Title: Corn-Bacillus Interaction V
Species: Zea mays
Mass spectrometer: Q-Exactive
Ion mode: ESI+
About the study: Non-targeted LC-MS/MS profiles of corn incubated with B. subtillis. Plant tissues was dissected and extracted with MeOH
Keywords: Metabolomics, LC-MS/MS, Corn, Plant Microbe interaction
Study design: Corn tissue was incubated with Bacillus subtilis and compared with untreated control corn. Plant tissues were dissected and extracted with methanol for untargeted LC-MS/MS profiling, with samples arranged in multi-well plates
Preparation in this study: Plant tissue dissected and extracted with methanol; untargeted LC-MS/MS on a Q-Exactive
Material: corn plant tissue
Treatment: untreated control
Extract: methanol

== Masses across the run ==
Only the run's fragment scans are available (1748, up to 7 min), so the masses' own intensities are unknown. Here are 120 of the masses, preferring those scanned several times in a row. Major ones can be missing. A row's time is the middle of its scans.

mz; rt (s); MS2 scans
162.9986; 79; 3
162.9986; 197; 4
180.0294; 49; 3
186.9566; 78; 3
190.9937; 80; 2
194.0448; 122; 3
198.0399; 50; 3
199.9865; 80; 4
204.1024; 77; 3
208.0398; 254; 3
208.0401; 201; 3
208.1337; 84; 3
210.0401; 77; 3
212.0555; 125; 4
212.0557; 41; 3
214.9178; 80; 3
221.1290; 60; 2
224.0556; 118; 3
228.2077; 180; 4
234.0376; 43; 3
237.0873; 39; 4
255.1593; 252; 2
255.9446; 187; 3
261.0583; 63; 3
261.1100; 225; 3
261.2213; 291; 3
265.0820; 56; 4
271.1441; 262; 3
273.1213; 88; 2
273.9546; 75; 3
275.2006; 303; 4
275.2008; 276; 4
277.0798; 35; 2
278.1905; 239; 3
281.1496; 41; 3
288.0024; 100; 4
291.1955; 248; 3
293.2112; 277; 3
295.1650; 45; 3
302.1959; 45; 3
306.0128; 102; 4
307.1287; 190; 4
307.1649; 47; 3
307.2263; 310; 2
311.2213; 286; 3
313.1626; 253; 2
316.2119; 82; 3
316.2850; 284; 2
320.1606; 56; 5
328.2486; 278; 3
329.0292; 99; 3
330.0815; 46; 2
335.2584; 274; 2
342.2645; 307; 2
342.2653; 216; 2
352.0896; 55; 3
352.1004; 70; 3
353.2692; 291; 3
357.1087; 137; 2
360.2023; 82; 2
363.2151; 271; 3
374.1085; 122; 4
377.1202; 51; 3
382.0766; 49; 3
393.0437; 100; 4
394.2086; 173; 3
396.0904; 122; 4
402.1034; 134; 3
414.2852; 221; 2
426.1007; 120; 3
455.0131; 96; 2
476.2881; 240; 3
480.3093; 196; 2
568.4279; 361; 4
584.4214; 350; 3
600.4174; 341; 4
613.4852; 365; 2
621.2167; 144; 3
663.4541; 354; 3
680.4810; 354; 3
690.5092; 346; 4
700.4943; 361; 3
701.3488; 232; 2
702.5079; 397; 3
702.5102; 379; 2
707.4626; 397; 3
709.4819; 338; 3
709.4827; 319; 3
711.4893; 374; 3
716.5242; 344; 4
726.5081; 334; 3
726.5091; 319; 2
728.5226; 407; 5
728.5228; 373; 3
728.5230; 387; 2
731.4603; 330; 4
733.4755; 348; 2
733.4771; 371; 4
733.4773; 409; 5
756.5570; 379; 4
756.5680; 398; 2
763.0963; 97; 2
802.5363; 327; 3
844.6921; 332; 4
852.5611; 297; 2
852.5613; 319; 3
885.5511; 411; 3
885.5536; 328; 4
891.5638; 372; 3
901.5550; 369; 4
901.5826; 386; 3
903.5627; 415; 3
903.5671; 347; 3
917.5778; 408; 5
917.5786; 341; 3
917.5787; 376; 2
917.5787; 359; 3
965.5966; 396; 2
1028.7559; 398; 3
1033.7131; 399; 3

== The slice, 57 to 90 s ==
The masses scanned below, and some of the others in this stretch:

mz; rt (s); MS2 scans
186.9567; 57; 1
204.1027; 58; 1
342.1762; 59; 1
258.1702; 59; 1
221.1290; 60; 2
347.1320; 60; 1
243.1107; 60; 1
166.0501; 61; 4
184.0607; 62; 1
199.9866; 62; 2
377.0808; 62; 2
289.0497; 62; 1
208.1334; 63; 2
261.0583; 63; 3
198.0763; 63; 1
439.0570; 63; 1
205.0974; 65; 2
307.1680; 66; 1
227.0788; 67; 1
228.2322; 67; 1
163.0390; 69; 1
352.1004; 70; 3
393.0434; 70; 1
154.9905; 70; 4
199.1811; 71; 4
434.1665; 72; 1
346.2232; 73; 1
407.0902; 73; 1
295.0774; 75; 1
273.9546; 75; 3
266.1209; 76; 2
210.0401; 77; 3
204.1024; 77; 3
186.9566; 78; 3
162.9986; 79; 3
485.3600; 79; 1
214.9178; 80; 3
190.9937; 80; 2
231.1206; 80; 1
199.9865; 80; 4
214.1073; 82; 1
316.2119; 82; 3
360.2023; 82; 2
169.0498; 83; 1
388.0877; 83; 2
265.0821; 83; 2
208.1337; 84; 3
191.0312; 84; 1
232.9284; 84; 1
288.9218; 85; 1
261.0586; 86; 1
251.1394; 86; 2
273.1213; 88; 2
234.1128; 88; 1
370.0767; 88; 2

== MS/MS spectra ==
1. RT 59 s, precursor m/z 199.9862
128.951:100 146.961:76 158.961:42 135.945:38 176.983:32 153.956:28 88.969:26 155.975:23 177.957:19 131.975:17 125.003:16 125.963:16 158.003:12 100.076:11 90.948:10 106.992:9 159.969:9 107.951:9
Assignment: Likely inorganic or metal-containing ion.

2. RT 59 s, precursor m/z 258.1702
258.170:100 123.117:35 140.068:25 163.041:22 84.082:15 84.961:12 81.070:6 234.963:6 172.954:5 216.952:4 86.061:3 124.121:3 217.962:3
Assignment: Composition C13H24NO4+; not identified further. A better scan would help confirm this.

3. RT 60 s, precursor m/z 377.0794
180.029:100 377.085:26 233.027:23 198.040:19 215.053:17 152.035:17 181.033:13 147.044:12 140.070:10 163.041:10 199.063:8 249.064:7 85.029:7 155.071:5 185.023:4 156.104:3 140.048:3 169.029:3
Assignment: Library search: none. Formula: undetermined. Fragments with one fitting formula: 155.071 C8H11O3+, 85.029 C4H5O2+.

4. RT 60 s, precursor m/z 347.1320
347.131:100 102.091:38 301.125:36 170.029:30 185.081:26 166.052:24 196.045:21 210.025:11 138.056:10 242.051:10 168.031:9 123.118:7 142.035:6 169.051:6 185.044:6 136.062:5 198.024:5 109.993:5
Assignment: Composition C13H24NaO9+; not identified further. A better scan would help confirm this.

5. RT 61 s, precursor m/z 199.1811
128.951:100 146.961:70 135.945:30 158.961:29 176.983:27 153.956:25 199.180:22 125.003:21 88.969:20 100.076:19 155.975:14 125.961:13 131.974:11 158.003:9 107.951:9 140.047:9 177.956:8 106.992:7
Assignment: Ion formula probably C11H23N2O+. This spectrum alone may not be enough to confirm it. Some main peaks are unassigned, so the spectrum may be mixed.

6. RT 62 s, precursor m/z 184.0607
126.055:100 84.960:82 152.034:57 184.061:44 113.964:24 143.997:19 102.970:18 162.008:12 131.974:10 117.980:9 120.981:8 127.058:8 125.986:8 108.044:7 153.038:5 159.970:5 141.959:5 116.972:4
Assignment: Ion C8H10NO4+, likely [M+H]+ of C8H9NO4; structure open.
Peaks: m/z 108.044 C6H6NO+ loss of C2H4O3; m/z 126.055 C6H8NO2+ loss of C2H2O2; m/z 152.034 C7H6NO3+ loss of CH4O; m/z 184.061 C8H10NO4+ (precursor)

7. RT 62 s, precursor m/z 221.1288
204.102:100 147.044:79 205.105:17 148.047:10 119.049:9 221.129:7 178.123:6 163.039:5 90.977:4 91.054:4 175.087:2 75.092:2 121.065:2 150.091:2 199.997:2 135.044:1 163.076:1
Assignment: [M+H]+ of C12H16N2O2; best candidate, uncertain: N-(3-aminopropyl)-3-(4-hydroxyphenyl)prop-2-enimidic acid, NCCCNC(=O)C=Cc1ccc(O)cc1.
Possible structures for C12H16N2O2 [M+H]+ (probability): N-(3-aminopropyl)-3-(4-hydroxyphenyl)prop-2-enimidic acid, NCCCNC(=O)C=Cc1ccc(O)cc1: 68%; not listed: 32%
Peaks: m/z 119.049 C8H7O+ loss of C4H10N2O; m/z 147.044 C9H7O2+ loss of C3H10N2; m/z 178.123 C11H16NO+ loss of HNCO; m/z 204.102 C12H14NO2+ loss of NH3; m/z 221.129 C12H17N2O2+ (precursor)

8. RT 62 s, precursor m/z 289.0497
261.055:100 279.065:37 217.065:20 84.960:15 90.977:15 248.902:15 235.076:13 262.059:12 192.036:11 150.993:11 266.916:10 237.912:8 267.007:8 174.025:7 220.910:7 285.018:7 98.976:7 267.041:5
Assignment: Probably not a sample metabolite as such: iron adduct ion, FeC12H18O3Na+. A better scan would help confirm this.

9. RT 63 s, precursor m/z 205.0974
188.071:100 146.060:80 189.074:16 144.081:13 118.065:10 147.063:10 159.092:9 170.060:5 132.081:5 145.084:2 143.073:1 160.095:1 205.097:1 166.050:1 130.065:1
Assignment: Neutral formula C11H12N2O2 ([M+H]+); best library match Tryptophan, SMILES NC(Cc1c[nH]c2ccccc12)C(=O)O. Ambiguous: O=C(O)CNCc1c[nH]c2ccccc12 fits too.
Peaks: m/z 118.065 C8H8N+ loss of C3H5NO2; m/z 130.065 C9H8N+ loss of C2H5NO2; m/z 132.081 C9H10N+ loss of C2H3NO2; m/z 144.081 C10H10N+ loss of CH3NO2; m/z 146.060 C9H8NO+ loss of C2H5NO; m/z 159.092 C10H11N2+ loss of CH2O2; m/z 170.060 C11H8NO+ loss of H2O + NH3; m/z 188.071 C11H10NO2+ loss of NH3; m/z 205.097 C11H13N2O2+ (precursor)

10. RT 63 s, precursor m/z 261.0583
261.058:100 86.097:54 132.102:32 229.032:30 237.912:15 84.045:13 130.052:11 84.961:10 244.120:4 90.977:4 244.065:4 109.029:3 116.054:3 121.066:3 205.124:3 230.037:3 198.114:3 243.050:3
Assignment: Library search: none. Formula: undetermined. Mass differences fit CH4O to 229.032. Fragments with one fitting formula: 121.066 C8H9O+, 84.045 C4H6NO+.

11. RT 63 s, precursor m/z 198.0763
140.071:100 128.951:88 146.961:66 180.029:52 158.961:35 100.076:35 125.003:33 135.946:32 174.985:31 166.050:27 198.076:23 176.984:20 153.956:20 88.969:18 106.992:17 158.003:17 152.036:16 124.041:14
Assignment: Ion formula probably C9H12NO4+. A better scan would help confirm this. Some main peaks are unassigned, so the spectrum may be mixed.

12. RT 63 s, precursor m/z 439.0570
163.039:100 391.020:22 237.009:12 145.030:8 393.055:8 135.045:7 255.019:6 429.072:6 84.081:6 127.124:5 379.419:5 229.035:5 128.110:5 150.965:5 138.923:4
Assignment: Probably not a sample metabolite as such: calcium adduct ion, CaC17H19O11+. A better scan would help confirm this.

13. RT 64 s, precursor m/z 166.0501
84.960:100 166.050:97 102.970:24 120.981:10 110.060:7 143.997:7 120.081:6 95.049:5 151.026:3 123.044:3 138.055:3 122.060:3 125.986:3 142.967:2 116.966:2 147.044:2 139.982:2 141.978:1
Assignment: Probably not a sample metabolite as such: calcium adduct ion, CaC2H12N3O3+.

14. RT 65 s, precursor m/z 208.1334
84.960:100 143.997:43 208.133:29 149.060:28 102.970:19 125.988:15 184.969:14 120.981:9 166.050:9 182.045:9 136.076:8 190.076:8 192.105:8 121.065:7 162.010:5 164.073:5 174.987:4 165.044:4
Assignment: Ion formula probably C12H18NO2+. Some main peaks are unassigned, so the spectrum may be mixed.

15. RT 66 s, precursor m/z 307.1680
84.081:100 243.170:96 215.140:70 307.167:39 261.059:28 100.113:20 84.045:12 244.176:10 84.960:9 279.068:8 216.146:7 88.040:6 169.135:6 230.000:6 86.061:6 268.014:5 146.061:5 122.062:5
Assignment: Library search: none. Formula: undetermined. Fragments with one fitting formula: 100.113 C6H14N+, 88.040 C3H6NO2+, 86.061 C4H8NO+, 84.081 C5H10N+, 84.045 C4H6NO+.

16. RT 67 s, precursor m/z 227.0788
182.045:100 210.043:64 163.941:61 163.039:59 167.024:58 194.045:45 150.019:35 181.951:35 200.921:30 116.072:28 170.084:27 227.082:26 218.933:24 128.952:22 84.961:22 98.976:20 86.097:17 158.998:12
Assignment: Elutes with scan 9, and together they fit one molecule, C11H12N2O2, as [M+H]+ there and [M+Na]+ here. The ion is then C11H12N2NaO2+.

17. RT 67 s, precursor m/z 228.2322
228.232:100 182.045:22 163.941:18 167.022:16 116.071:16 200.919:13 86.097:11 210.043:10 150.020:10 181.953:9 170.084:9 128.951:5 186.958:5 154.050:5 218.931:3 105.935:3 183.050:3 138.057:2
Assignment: Ion formula probably C14H30NO+. A better scan would help confirm this.

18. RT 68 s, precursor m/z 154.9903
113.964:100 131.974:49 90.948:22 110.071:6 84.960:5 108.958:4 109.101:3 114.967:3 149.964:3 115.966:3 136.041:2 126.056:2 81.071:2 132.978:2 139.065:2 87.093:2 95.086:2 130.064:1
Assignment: Likely inorganic or metal-containing ion.

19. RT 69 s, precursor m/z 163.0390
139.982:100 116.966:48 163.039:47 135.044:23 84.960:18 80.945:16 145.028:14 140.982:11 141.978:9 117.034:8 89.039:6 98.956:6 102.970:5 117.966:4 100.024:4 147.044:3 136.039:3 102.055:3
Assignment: Ion formula probably C9H7O3+. Some main peaks are unassigned, so the spectrum may be mixed.

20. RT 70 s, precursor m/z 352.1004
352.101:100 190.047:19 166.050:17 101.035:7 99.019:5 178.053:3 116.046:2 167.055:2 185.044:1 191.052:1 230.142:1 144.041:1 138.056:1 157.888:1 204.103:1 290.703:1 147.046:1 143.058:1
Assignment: Ion C14H19NNaO8+, likely [M+Na]+ of C14H19NO8; structure open. A better scan would help confirm this.
Possible structures for C14H19NO8 [M+Na]+ (probability): Lithospermoside, N#CC=C1C=CC(O)C(O)C1OC1OC(CO)C(O)C(O)C1O: 10%; not listed: 90%
Peaks: m/z 116.046 C6H7NNa+; m/z 144.041 C7H7NNaO+; m/z 166.050 C8H8NO3+ loss of C6H11NaO5; m/z 185.044 C8H9O5+ loss of C6H10NNaO3; m/z 190.047 C8H9NNaO3+ loss of C6H10O5; m/z 204.103 C12H14NO2+ loss of C2H5NaO6; m/z 352.101 C14H19NNaO8+ (precursor)

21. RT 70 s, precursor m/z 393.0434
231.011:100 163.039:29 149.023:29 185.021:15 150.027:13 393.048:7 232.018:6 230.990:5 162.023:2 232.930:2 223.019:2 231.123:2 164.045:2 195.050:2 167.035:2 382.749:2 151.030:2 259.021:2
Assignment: [M+Na]+ of C15H14O11; best candidate, uncertain: 2-O-Caffeoylhydroxycitric acid, O=C(O)CC(O)(C(=O)O)C(OC(=O)C=Cc1ccc(O)c(O)c1)C(=O)O.
Possible structures for C15H14O11 [M+Na]+ (probability): 2-O-Caffeoylhydroxycitric acid, O=C(O)CC(O)(C(=O)O)C(OC(=O)C=Cc1ccc(O)c(O)c1)C(=O)O: 58%; not listed: 42%
Peaks: m/z 149.023 C8H5O3+; m/z 163.039 C9H7O3+; m/z 185.021 C9H6NaO3+; m/z 231.011 C6H8NaO8+ loss of C9H6O3

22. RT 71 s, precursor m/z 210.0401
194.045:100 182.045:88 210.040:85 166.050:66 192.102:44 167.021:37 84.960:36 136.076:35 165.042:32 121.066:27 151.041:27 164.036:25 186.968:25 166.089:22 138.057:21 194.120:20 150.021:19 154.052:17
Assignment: Composition C9H8NO5+; not identified further. Another ion of the same compound would help confirm this.

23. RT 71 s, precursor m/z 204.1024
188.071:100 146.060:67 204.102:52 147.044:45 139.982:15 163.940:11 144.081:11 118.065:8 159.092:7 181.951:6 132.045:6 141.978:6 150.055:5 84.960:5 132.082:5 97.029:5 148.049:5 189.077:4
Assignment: Ion formula probably C12H14NO2+.
Possible structures (probability): N-cyclopropyl-3-(4-hydroxyphenyl)prop-2-enamide, O=C(C=Cc1ccc(O)cc1)NC1CC1 as [M+H]+: 26%; CC(CO)NC(=O)C=Cc1ccc(O)cc1 as [M+H-H2O]+: 10%; 3-(4-hydroxyphenyl)-N-[(2R)-2-hydroxypropyl]prop-2-enamide, CC(O)CNC(=O)C=Cc1ccc(O)cc1 as [M+H-H2O]+: 8%; not listed: 56%
Peaks: m/z 97.029 C5H5O2+ loss of C7H9N; m/z 118.065 C8H8N+ loss of C4H6O2; m/z 132.045 C8H6NO+ loss of C4H8O; m/z 144.081 C10H10N+ loss of C2H4O2; m/z 146.060 C9H8NO+ loss of C3H6O; m/z 147.044 C9H7O2+ loss of C3H7N; m/z 150.055 C8H8NO2+ loss of C4H6; m/z 188.071 C11H10NO2+ loss of CH4; m/z 204.102 C12H14NO2+ (precursor)

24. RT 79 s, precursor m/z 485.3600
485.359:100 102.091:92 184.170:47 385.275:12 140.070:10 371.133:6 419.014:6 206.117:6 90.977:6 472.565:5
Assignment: Ion C26H49N2O6+, likely [M+H]+ of C26H48N2O6; structure open.
Possible structures for C26H48N2O6 [M+H]+ (probability): CC1(C)CC(OC(=O)CCC(=O)OC2CC(C)(C)N(CCO)C(C)(C)C2)CC(C)(C)N1CCO: 49%; CCON1C(C)(C)CC(OC(=O)CCC(=O)OC2CC(C)(C)N(OCC)C(C)(C)C2)CC1(C)C: 5%; not listed: 46%
Peaks: m/z 102.091 C5H12NO+; m/z 184.170 C11H22NO+; m/z 206.117 C12H16NO2+; m/z 385.275 C25H37O3+; m/z 485.359 C26H49N2O6+ (precursor)

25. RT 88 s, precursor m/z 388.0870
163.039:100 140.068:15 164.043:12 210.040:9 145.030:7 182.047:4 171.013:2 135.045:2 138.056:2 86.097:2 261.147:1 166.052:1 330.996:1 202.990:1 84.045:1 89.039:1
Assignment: Composition C15H18NO11+; not identified further.
Peaks: m/z 163.039 C9H7O3+; m/z 210.040 C9H8NO5+ loss of C6H10O6

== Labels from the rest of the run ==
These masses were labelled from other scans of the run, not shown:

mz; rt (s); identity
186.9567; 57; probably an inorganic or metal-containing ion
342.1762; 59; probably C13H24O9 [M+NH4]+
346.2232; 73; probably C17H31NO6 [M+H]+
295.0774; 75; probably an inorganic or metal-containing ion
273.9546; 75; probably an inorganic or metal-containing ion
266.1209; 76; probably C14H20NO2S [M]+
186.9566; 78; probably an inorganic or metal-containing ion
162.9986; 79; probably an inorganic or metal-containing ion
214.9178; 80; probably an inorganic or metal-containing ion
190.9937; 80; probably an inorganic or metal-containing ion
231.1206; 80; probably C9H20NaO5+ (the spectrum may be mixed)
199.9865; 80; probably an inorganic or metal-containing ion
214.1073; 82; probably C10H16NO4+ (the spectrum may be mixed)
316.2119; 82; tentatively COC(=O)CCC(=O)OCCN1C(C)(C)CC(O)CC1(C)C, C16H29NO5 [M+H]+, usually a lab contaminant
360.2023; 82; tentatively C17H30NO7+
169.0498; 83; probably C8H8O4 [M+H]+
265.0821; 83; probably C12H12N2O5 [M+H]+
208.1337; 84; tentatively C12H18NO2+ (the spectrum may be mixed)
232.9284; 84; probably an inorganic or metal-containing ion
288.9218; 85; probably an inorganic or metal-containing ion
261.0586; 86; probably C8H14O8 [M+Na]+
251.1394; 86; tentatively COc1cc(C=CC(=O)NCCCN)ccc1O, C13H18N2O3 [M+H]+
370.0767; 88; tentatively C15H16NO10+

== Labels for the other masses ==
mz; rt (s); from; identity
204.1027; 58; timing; probably [M+H-NH3]+ of the molecule that gives 221.1290 (C12H16N2O2)
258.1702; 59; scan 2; probably C13H24NO4+
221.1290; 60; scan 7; tentatively N-(3-aminopropyl)-3-(4-hydroxyphenyl)prop-2-enimidic acid, C12H16N2O2 [M+H]+
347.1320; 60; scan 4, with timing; probably [M+Na]+ of the molecule that gives 342.1762 (C13H24O9)
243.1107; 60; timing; probably [M+Na]+ of the molecule that gives 221.1290 (C12H16N2O2)
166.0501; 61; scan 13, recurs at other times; probably a calcium adduct ion (perhaps background, or a peak's tail)
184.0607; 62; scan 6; probably C8H9NO4 [M+H]+
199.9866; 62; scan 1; probably an inorganic or metal-containing ion
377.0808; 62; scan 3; unlabelled
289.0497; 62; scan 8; probably an iron adduct ion
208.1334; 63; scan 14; tentatively C12H18NO2+ (the spectrum may be mixed)
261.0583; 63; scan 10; unlabelled
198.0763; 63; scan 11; tentatively C9H12NO4+ (the spectrum may be mixed)
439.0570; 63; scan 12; probably a calcium adduct ion
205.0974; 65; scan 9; putatively Tryptophan or an isomer, C11H12N2O2 [M+H]+
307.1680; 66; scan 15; unlabelled
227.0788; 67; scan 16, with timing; probably [M+Na]+ of the molecule that gives 205.0974 (putatively Tryptophan or an isomer)
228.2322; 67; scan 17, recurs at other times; tentatively C14H30NO+ (perhaps background, or a peak's tail)
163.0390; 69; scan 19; tentatively C9H7O3+ (the spectrum may be mixed)
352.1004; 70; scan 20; probably C14H19NO8 [M+Na]+
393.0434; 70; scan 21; tentatively 2-O-Caffeoylhydroxycitric acid, C15H14O11 [M+Na]+
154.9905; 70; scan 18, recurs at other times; probably an inorganic or metal-containing ion (perhaps background, or a peak's tail)
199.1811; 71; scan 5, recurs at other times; tentatively C11H23N2O+ (the spectrum may be mixed) (perhaps background, or a peak's tail)
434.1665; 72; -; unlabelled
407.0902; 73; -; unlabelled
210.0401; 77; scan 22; probably C9H8NO5+
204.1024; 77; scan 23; tentatively C12H14NO2+
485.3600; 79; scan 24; probably C26H48N2O6 [M+H]+
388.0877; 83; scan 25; C15H18NO11+
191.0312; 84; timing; probably [M+Na]+ of the molecule that gives 169.0498 (C8H8O4)
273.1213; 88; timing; probably [M+Na]+ of the molecule that gives 251.1394 (tentatively COc1cc(C=CC(=O)NCCCN)ccc1O)
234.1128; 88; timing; probably [M+H-NH3]+ of the molecule that gives 251.1394 (tentatively COc1cc(C=CC(=O)NCCCN)ccc1O)

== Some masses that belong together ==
- At 59 s, 2 masses probably come from one molecule, C13H24O9: 342.1762 [M+NH4]+ and 347.1320 [M+Na]+.
- At 60 s, 3 masses probably come from one molecule, tentatively N-(3-aminopropyl)-3-(4-hydroxyphenyl)prop-2-enimidic acid (C12H16N2O2): 221.1290 [M+H]+, 243.1107 [M+Na]+ and 204.1027 [M+H-NH3]+.
- At 65 s, 2 masses probably come from one molecule, putatively Tryptophan or an isomer (C11H12N2O2): 205.0974 [M+H]+ and 227.0788 [M+Na]+.
- At 83 s, 2 masses probably come from one molecule, C8H8O4: 169.0498 [M+H]+ and 191.0312 [M+Na]+.
- At 86 s, 3 masses probably come from one molecule, tentatively COc1cc(C=CC(=O)NCCCN)ccc1O (C13H18N2O3): 251.1394 [M+H]+, 273.1213 [M+Na]+ and 234.1128 [M+H-NH3]+.